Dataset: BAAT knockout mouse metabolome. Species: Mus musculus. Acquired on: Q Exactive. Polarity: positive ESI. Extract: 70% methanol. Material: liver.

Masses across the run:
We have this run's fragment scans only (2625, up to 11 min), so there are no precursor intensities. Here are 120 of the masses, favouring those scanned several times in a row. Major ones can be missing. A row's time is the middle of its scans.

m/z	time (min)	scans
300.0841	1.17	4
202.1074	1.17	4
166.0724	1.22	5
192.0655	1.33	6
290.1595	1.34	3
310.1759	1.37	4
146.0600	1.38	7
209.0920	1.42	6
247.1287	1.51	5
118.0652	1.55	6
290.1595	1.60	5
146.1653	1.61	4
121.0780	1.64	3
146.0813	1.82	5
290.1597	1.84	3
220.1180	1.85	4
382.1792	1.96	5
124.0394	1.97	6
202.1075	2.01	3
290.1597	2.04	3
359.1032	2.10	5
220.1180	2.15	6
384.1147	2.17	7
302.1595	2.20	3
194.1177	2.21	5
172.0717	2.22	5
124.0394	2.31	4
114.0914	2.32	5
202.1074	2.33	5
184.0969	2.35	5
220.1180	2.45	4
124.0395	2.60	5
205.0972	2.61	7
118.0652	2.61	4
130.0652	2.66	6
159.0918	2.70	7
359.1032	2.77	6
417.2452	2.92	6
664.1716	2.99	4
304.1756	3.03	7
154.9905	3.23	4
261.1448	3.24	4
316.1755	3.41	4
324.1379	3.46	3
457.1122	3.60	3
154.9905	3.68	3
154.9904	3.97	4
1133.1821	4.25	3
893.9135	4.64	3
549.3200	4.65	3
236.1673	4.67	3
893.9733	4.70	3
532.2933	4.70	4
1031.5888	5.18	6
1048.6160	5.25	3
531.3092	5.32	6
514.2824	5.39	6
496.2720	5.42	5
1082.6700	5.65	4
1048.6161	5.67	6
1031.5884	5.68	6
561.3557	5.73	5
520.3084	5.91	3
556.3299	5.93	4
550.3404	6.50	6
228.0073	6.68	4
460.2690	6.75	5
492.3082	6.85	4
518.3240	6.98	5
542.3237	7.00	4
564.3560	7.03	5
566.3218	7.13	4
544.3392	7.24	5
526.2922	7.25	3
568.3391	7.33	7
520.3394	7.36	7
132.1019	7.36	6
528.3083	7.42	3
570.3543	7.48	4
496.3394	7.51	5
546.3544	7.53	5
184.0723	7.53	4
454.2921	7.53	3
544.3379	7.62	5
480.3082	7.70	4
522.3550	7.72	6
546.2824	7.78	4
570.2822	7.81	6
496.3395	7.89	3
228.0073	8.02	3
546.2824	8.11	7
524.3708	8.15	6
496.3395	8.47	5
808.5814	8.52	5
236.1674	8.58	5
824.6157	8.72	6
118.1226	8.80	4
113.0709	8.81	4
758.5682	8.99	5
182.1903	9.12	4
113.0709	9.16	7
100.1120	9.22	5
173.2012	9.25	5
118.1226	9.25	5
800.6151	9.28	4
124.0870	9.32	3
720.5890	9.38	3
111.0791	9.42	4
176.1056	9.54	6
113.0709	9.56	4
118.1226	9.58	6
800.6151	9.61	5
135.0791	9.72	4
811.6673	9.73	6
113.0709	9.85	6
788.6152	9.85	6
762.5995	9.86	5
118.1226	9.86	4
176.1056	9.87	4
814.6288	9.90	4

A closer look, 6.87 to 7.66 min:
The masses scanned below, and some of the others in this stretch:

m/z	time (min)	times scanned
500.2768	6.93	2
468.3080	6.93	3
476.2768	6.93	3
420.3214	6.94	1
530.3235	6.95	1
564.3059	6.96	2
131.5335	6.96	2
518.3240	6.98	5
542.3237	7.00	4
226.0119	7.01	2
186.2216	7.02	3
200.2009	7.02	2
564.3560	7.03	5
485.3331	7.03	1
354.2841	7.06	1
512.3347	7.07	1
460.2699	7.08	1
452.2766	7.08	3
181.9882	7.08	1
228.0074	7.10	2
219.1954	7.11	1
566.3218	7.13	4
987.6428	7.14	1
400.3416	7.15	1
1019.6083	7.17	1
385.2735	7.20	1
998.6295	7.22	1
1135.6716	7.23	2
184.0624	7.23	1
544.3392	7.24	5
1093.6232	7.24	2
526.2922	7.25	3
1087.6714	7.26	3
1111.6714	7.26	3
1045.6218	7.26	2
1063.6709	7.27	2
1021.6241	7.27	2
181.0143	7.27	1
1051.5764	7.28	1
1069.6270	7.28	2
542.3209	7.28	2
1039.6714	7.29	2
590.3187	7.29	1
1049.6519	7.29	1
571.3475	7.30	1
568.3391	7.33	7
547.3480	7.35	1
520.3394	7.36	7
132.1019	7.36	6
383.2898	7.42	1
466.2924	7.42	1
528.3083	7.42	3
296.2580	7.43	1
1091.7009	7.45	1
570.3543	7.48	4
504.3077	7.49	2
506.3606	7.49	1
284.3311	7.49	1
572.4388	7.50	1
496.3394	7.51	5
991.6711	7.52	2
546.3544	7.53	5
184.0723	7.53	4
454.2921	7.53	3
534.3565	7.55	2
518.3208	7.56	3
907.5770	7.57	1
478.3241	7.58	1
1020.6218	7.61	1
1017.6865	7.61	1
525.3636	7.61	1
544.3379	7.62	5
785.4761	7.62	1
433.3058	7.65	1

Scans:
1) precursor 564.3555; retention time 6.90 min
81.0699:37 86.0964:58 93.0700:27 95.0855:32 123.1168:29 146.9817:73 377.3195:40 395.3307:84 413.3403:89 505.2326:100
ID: Composition C28H54NO8S+; not identified further. Likely class: Steroids and steroid derivatives.
Annotated peaks: 123.1168 C9H15+; 95.0855 C7H11+; 93.0700 C7H9+; 81.0699 C6H9+

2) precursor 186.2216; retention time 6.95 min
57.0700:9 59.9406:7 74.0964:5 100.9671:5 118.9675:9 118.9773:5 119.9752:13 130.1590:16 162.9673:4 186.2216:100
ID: Composition C12H28N+; not identified further.

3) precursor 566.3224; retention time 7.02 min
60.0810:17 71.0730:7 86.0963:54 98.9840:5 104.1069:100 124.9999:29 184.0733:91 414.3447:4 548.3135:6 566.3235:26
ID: Composition C28H50NNaO7P+; not identified further. A better scan would help confirm this.
Annotated peaks: 566.3235 precursor; 104.1069 C5H14NO+; 86.0963 C5H12N+; 60.0810 C3H10N+

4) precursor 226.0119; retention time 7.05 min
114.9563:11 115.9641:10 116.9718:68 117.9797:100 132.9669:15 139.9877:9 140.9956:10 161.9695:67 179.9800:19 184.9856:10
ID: Likely inorganic or metal-containing ion.

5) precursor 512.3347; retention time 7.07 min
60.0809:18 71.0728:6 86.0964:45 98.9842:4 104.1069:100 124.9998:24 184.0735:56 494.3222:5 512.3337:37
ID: Tentatively the lipid LPC 16:0;O (C24H50NO8P, [M+H]+).
Annotated peaks: 512.3337 precursor; 494.3222 C24H49NO7P+ (loss of H2O); 184.0735 C5H15NO4P+; 124.9998 C2H6O4P+; 104.1069 C5H14NO+; 86.0964 C5H12N+; 60.0809 C3H10N+

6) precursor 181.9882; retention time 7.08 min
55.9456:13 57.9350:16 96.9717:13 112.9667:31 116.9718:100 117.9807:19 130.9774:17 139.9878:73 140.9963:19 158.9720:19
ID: Likely inorganic or metal-containing ion.

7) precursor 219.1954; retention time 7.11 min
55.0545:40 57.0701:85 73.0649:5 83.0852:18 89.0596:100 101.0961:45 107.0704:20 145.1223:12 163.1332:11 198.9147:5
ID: [M+H]+ of C12H26O3; best candidate, uncertain: 1-[2-(2-butoxyethoxy)ethoxy]butane, CCCCOCCOCCOCCCC.
Annotated peaks: 163.1332 C8H19O3+ (loss of C4H8); 145.1223 C8H17O2+ (loss of C4H10O); 107.0704 C4H11O3+; 101.0961 C6H13O+; 83.0852 C6H11+; 73.0649 C4H9O+; 57.0701 C4H9+; 55.0545 C4H7+
Ranked candidates for C12H26O3 [M+H]+: 0.62 1-[2-(2-butoxyethoxy)ethoxy]butane, CCCCOCCOCCOCCCC; 0.38 none of these

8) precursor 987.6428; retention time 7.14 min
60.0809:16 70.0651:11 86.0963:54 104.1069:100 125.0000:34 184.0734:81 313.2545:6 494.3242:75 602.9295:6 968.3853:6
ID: Tentative composition C48H97N2O14P2+.
Annotated peaks: 494.3242 C24H49NO7P+; 184.0734 C5H15NO4P+; 125.0000 C2H6O4P+; 104.1069 C5H14NO+; 86.0963 C5H12N+; 70.0651 C4H8N+; 60.0809 C3H10N+

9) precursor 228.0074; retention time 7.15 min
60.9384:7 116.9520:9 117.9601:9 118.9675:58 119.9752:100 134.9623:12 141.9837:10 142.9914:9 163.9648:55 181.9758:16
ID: Likely inorganic or metal-containing ion.

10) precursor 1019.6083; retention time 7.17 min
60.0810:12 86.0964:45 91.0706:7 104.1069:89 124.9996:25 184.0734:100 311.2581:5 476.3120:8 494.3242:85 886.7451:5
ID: Fragments with one fitting formula: 104.1069 C5H14NO+, 86.0964 C5H12N+, 60.0810 C3H10N+. Often a marker: 104.1069 (choline); isomers are possible. Formula: undetermined. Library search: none.

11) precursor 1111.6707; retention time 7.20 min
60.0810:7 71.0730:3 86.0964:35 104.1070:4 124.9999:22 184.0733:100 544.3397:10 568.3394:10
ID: Fragments with one fitting formula: 86.0964 C5H12N+, 60.0810 C3H10N+. Formula: undetermined. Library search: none.

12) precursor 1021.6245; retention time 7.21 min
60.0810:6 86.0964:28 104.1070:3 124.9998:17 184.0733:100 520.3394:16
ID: Fragments with one fitting formula: 86.0964 C5H12N+, 60.0810 C3H10N+. Formula: undetermined. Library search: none.

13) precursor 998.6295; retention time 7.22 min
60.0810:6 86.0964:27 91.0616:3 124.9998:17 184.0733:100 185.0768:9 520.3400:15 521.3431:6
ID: Fragments with one fitting formula: 86.0964 C5H12N+, 60.0810 C3H10N+. Formula: undetermined. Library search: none.

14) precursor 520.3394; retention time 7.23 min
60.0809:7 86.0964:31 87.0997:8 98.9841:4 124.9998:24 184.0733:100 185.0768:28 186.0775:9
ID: [M+H]+ of LPC 18:2, C26H50NO7P (rule-based lipid annotation).
Annotated peaks: 184.0733 C5H15NO4P+; 124.9998 C2H6O4P+; 86.0964 C5H12N+; 60.0809 C3H10N+

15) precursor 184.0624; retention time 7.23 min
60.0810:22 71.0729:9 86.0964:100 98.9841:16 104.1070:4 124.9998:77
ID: Fragments with one fitting formula: 86.0964 C5H12N+, 60.0810 C3H10N+. Formula: undetermined. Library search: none.

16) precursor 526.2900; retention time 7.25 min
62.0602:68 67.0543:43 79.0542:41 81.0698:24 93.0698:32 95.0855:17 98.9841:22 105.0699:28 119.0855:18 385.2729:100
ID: [M+H]+ of LPE 22:6, C27H44NO7P (rule-based lipid annotation). Double-bond position and branching are not determined.
Annotated peaks: 385.2729 C25H37O3+; 119.0855 C9H11+; 105.0699 C8H9+; 98.9841 H4O4P+; 95.0855 C7H11+; 93.0698 C7H9+; 81.0698 C6H9+; 79.0542 C6H7+; 67.0543 C5H7+; 62.0602 C2H8NO+

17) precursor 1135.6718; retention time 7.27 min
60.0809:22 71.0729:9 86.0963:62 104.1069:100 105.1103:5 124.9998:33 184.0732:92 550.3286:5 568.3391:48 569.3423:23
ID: Tentative composition C60H101N2O14P2+.
Annotated peaks: 184.0732 C5H15NO4P+; 124.9998 C2H6O4P+; 104.1069 C5H14NO+; 86.0963 C5H12N+; 60.0809 C3H10N+

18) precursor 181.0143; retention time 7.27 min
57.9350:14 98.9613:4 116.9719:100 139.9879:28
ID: Likely inorganic or metal-containing ion.

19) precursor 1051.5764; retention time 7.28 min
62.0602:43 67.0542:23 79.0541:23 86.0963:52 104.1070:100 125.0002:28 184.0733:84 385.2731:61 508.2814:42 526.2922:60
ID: Appears at about the same time as scan 16, and together they fit one molecule, C27H44NO7P, as [M+H]+ there and [2M+H]+ here. So this ion is probably C54H89N2O14P2+.
Annotated peaks: 184.0733 C5H15NO4P+; 125.0002 C2H6O4P+; 104.1070 C5H14NO+; 86.0963 C5H12N+; 79.0541 C6H7+; 67.0542 C5H7+; 62.0602 C2H8NO+

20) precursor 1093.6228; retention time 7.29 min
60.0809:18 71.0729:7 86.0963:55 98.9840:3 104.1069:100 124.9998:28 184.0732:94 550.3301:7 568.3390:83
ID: Fragments with one fitting formula: 104.1069 C5H14NO+, 86.0963 C5H12N+, 60.0809 C3H10N+. Often a marker: 104.1069 (choline); isomers are possible. Formula: undetermined. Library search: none.

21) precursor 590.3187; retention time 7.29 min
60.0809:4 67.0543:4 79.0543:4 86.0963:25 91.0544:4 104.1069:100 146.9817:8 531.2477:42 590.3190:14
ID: Tentatively the lipid LPC 22:6 (C30H50NO7P, [M+Na]+).
Annotated peaks: 590.3190 precursor; 531.2477 C27H41NaO7P+ (loss of C3H9N); 146.9817 C2H5NaO4P+; 104.1069 C5H14NO+; 91.0544 C7H7+; 86.0963 C5H12N+; 79.0543 C6H7+; 60.0809 C3H10N+

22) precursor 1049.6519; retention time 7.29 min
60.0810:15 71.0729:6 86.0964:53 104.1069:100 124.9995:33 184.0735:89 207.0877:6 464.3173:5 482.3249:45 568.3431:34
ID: Fragments with one fitting formula: 104.1069 C5H14NO+, 86.0964 C5H12N+, 60.0810 C3H10N+. Often a marker: 104.1069 (choline); isomers are possible. Formula: undetermined. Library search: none.

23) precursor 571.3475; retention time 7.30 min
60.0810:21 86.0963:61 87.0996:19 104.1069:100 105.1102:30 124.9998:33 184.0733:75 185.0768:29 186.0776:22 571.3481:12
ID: Fragments with one fitting formula: 104.1069 C5H14NO+, 86.0963 C5H12N+, 60.0810 C3H10N+. Often a marker: 104.1069 (choline); isomers are possible. Formula: undetermined. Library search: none.

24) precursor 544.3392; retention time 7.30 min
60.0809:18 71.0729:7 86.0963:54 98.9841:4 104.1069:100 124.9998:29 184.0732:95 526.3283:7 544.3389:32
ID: Lipid: LPC 20:4 (C28H50NO7P, [M+H]+). The chain is known only by its carbons and double bonds.
Annotated peaks: 544.3389 precursor; 526.3283 C28H49NO6P+ (loss of H2O); 184.0732 C5H15NO4P+; 124.9998 C2H6O4P+; 104.1069 C5H14NO+; 86.0963 C5H12N+; 60.0809 C3H10N+

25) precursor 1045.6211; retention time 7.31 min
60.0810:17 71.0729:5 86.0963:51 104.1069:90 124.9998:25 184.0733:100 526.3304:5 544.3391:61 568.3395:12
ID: Fragments with one fitting formula: 104.1069 C5H14NO+, 86.0963 C5H12N+, 60.0810 C3H10N+. Often a marker: 104.1069 (choline); isomers are possible. Formula: undetermined. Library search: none.

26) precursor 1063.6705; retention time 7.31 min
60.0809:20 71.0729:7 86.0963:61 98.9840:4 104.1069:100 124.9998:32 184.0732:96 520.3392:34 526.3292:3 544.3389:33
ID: Tentatively the lipid LPC 19:3 (C27H50NO7P, [2M+H]+). Another ion of the same compound would help confirm this.
Annotated peaks: 184.0732 C5H15NO4P+; 124.9998 C2H6O4P+; 104.1069 C5H14NO+; 98.9840 H4O4P+; 86.0963 C5H12N+; 60.0809 C3H10N+

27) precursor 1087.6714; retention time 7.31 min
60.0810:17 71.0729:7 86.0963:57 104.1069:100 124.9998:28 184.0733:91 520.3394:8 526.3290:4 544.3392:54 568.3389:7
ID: Appears at about the same time as scan 24, and together they fit one molecule, C28H50NO7P, as [M+H]+ there and [2M+H]+ here. The ion is then C56H101N2O14P2+.
Annotated peaks: 184.0733 C5H15NO4P+; 124.9998 C2H6O4P+; 104.1069 C5H14NO+; 86.0963 C5H12N+; 60.0810 C3H10N+

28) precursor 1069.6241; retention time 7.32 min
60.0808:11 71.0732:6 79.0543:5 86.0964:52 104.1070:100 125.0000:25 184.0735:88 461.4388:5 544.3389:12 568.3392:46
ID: Fragments with one fitting formula: 104.1070 C5H14NO+, 86.0964 C5H12N+, 60.0808 C3H10N+. Often a marker: 104.1070 (choline); isomers are possible. Formula: undetermined. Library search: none.

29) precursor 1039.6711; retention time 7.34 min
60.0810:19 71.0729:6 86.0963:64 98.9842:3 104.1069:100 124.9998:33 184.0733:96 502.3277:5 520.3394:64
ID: Elutes with scan 14, and the two masses fit one molecule, C26H50NO7P, as [M+H]+ there and [2M+H]+ here. The ion is then C52H101N2O14P2+.
Annotated peaks: 502.3277 C26H49NO6P+; 184.0733 C5H15NO4P+; 124.9998 C2H6O4P+; 104.1069 C5H14NO+; 86.0963 C5H12N+; 60.0810 C3H10N+

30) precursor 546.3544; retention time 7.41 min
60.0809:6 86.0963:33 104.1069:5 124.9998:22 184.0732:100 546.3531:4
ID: LPC 20:3, C28H52NO7P, [M+H]+; lysophosphatidylcholine by its class-specific fragments.
Annotated peaks: 546.3531 precursor; 184.0732 C5H15NO4P+; 124.9998 C2H6O4P+; 104.1069 C5H14NO+; 86.0963 C5H12N+; 60.0809 C3H10N+

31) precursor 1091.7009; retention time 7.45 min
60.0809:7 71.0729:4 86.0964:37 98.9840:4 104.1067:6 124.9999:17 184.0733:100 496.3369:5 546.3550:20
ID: Elutes with scan 30, and the two masses fit one molecule, C28H52NO7P, as [M+H]+ there and [2M+H]+ here. Tentatively the lipid LPC 20:3 or its isomer PC O-20:3 (C28H52NO7P, [2M+H]+). Another ion of the same compound would help confirm this.
Annotated peaks: 184.0733 C5H15NO4P+; 124.9999 C2H6O4P+; 104.1067 C5H14NO+; 86.0964 C5H12N+; 60.0809 C3H10N+

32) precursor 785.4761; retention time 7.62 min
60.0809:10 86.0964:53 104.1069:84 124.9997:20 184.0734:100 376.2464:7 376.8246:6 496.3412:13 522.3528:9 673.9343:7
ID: Fragments with one fitting formula: 104.1069 C5H14NO+, 86.0964 C5H12N+, 60.0809 C3H10N+. Often a marker: 104.1069 (choline); isomers are possible. Formula: undetermined. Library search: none.

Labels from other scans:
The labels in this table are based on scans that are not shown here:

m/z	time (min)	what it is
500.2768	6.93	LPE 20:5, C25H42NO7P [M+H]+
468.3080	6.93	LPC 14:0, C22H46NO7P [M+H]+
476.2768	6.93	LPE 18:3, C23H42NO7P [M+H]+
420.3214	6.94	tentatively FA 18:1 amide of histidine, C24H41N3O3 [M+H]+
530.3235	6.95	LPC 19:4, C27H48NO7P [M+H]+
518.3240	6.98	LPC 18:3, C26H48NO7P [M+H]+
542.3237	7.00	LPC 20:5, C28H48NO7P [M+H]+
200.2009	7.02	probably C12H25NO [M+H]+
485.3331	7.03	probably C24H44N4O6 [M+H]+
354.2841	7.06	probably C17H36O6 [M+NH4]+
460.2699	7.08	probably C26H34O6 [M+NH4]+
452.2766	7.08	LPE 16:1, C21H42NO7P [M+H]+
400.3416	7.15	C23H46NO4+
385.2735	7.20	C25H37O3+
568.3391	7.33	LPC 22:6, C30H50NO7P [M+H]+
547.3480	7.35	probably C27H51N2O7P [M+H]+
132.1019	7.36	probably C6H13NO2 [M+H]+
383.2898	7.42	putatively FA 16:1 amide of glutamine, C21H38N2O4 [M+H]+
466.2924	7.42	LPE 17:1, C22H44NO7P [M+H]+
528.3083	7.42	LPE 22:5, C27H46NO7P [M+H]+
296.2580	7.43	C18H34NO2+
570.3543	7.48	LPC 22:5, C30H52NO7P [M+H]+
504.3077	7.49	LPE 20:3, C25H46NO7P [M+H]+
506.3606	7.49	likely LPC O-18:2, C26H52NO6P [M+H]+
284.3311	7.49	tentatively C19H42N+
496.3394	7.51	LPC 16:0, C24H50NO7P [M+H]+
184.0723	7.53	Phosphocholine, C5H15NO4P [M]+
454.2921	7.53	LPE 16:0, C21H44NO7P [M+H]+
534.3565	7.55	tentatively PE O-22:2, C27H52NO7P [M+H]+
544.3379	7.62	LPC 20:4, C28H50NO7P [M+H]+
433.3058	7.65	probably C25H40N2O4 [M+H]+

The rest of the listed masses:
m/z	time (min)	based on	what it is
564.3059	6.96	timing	probably [M+Na]+ of the molecule that gives 542.3237 (LPC 20:5)
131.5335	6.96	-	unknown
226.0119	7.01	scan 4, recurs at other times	probably an inorganic or metal-containing ion (perhaps background, or a peak's tail)
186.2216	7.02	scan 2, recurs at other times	probably C12H28N+ (perhaps background, or a peak's tail)
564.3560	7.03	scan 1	C28H54NO8S+
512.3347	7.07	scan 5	tentatively LPC 16:0;O, C24H50NO8P [M+H]+
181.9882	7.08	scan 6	probably an inorganic or metal-containing ion
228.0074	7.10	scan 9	probably an inorganic or metal-containing ion
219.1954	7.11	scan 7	tentatively 1-[2-(2-butoxyethoxy)ethoxy]butane, C12H26O3 [M+H]+, usually a lab contaminant
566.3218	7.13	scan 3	probably C28H50NNaO7P+
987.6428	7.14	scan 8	tentatively C48H97N2O14P2+
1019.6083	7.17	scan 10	unknown
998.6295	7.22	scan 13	unknown
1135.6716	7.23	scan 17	tentatively C60H101N2O14P2+
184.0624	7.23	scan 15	unknown
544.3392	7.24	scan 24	LPC 20:4, C28H50NO7P [M+H]+
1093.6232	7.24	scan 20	unknown
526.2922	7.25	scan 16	LPE 22:6, C27H44NO7P [M+H]+
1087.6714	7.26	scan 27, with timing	probably [2M+H]+ of the molecule that gives 544.3392 (LPC 20:4)
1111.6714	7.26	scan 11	unknown
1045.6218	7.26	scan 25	unknown
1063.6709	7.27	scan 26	tentatively LPC 19:3, C27H50NO7P [2M+H]+
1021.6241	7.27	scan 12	unknown
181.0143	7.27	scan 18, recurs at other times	probably an inorganic or metal-containing ion (perhaps background, or a peak's tail)
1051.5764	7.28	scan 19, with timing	probably [2M+H]+ of the molecule that gives 526.2922 (LPE 22:6)
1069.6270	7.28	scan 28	unknown
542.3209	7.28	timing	probably [M+Na]+ of the molecule that gives 520.3394 (LPC 18:2)
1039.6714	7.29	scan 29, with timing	probably [2M+H]+ of the molecule that gives 520.3394 (LPC 18:2)
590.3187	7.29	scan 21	tentatively LPC 22:6, C30H50NO7P [M+Na]+
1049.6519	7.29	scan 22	unknown
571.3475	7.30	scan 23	unknown
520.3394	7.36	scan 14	LPC 18:2, C26H50NO7P [M+H]+
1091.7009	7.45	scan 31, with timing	probably [2M+H]+ of the molecule that gives 546.3544 (LPC 20:3)
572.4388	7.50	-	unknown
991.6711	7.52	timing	probably [2M+H]+ of the molecule that gives 496.3394 (LPC 16:0)
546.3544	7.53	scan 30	LPC 20:3, C28H52NO7P [M+H]+
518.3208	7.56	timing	probably [M+Na]+ of the molecule that gives 496.3394 (LPC 16:0)
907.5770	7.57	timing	probably [2M+H]+ of the molecule that gives 454.2921 (LPE 16:0)
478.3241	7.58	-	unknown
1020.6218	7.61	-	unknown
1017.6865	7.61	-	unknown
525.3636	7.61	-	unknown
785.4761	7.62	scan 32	unknown

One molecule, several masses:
- At 7.00 min, 2 masses probably come from one molecule, LPC 20:5 (C28H48NO7P): 542.3237 [M+H]+ and 564.3059 [M+Na]+.
- At 7.24 min, 2 masses probably come from one molecule, LPC 20:4 (C28H50NO7P): 544.3392 [M+H]+ and 1087.6714 [2M+H]+.
- At 7.25 min, 2 masses probably come from one molecule, LPE 22:6 (C27H44NO7P): 526.2922 [M+H]+ and 1051.5764 [2M+H]+.
- At 7.36 min, 3 masses probably come from one molecule, LPC 18:2 (C26H50NO7P): 520.3394 [M+H]+, 542.3209 [M+Na]+ and 1039.6714 [2M+H]+.
- At 7.51 min, 3 masses probably come from one molecule, LPC 16:0 (C24H50NO7P): 496.3394 [M+H]+, 518.3208 [M+Na]+ and 991.6711 [2M+H]+.
- At 7.53 min, 2 masses probably come from one molecule, LPC 20:3 (C28H52NO7P): 546.3544 [M+H]+ and 1091.7009 [2M+H]+.
- At 7.53 min, 2 masses probably come from one molecule, LPE 16:0 (C21H44NO7P): 454.2921 [M+H]+ and 907.5770 [2M+H]+.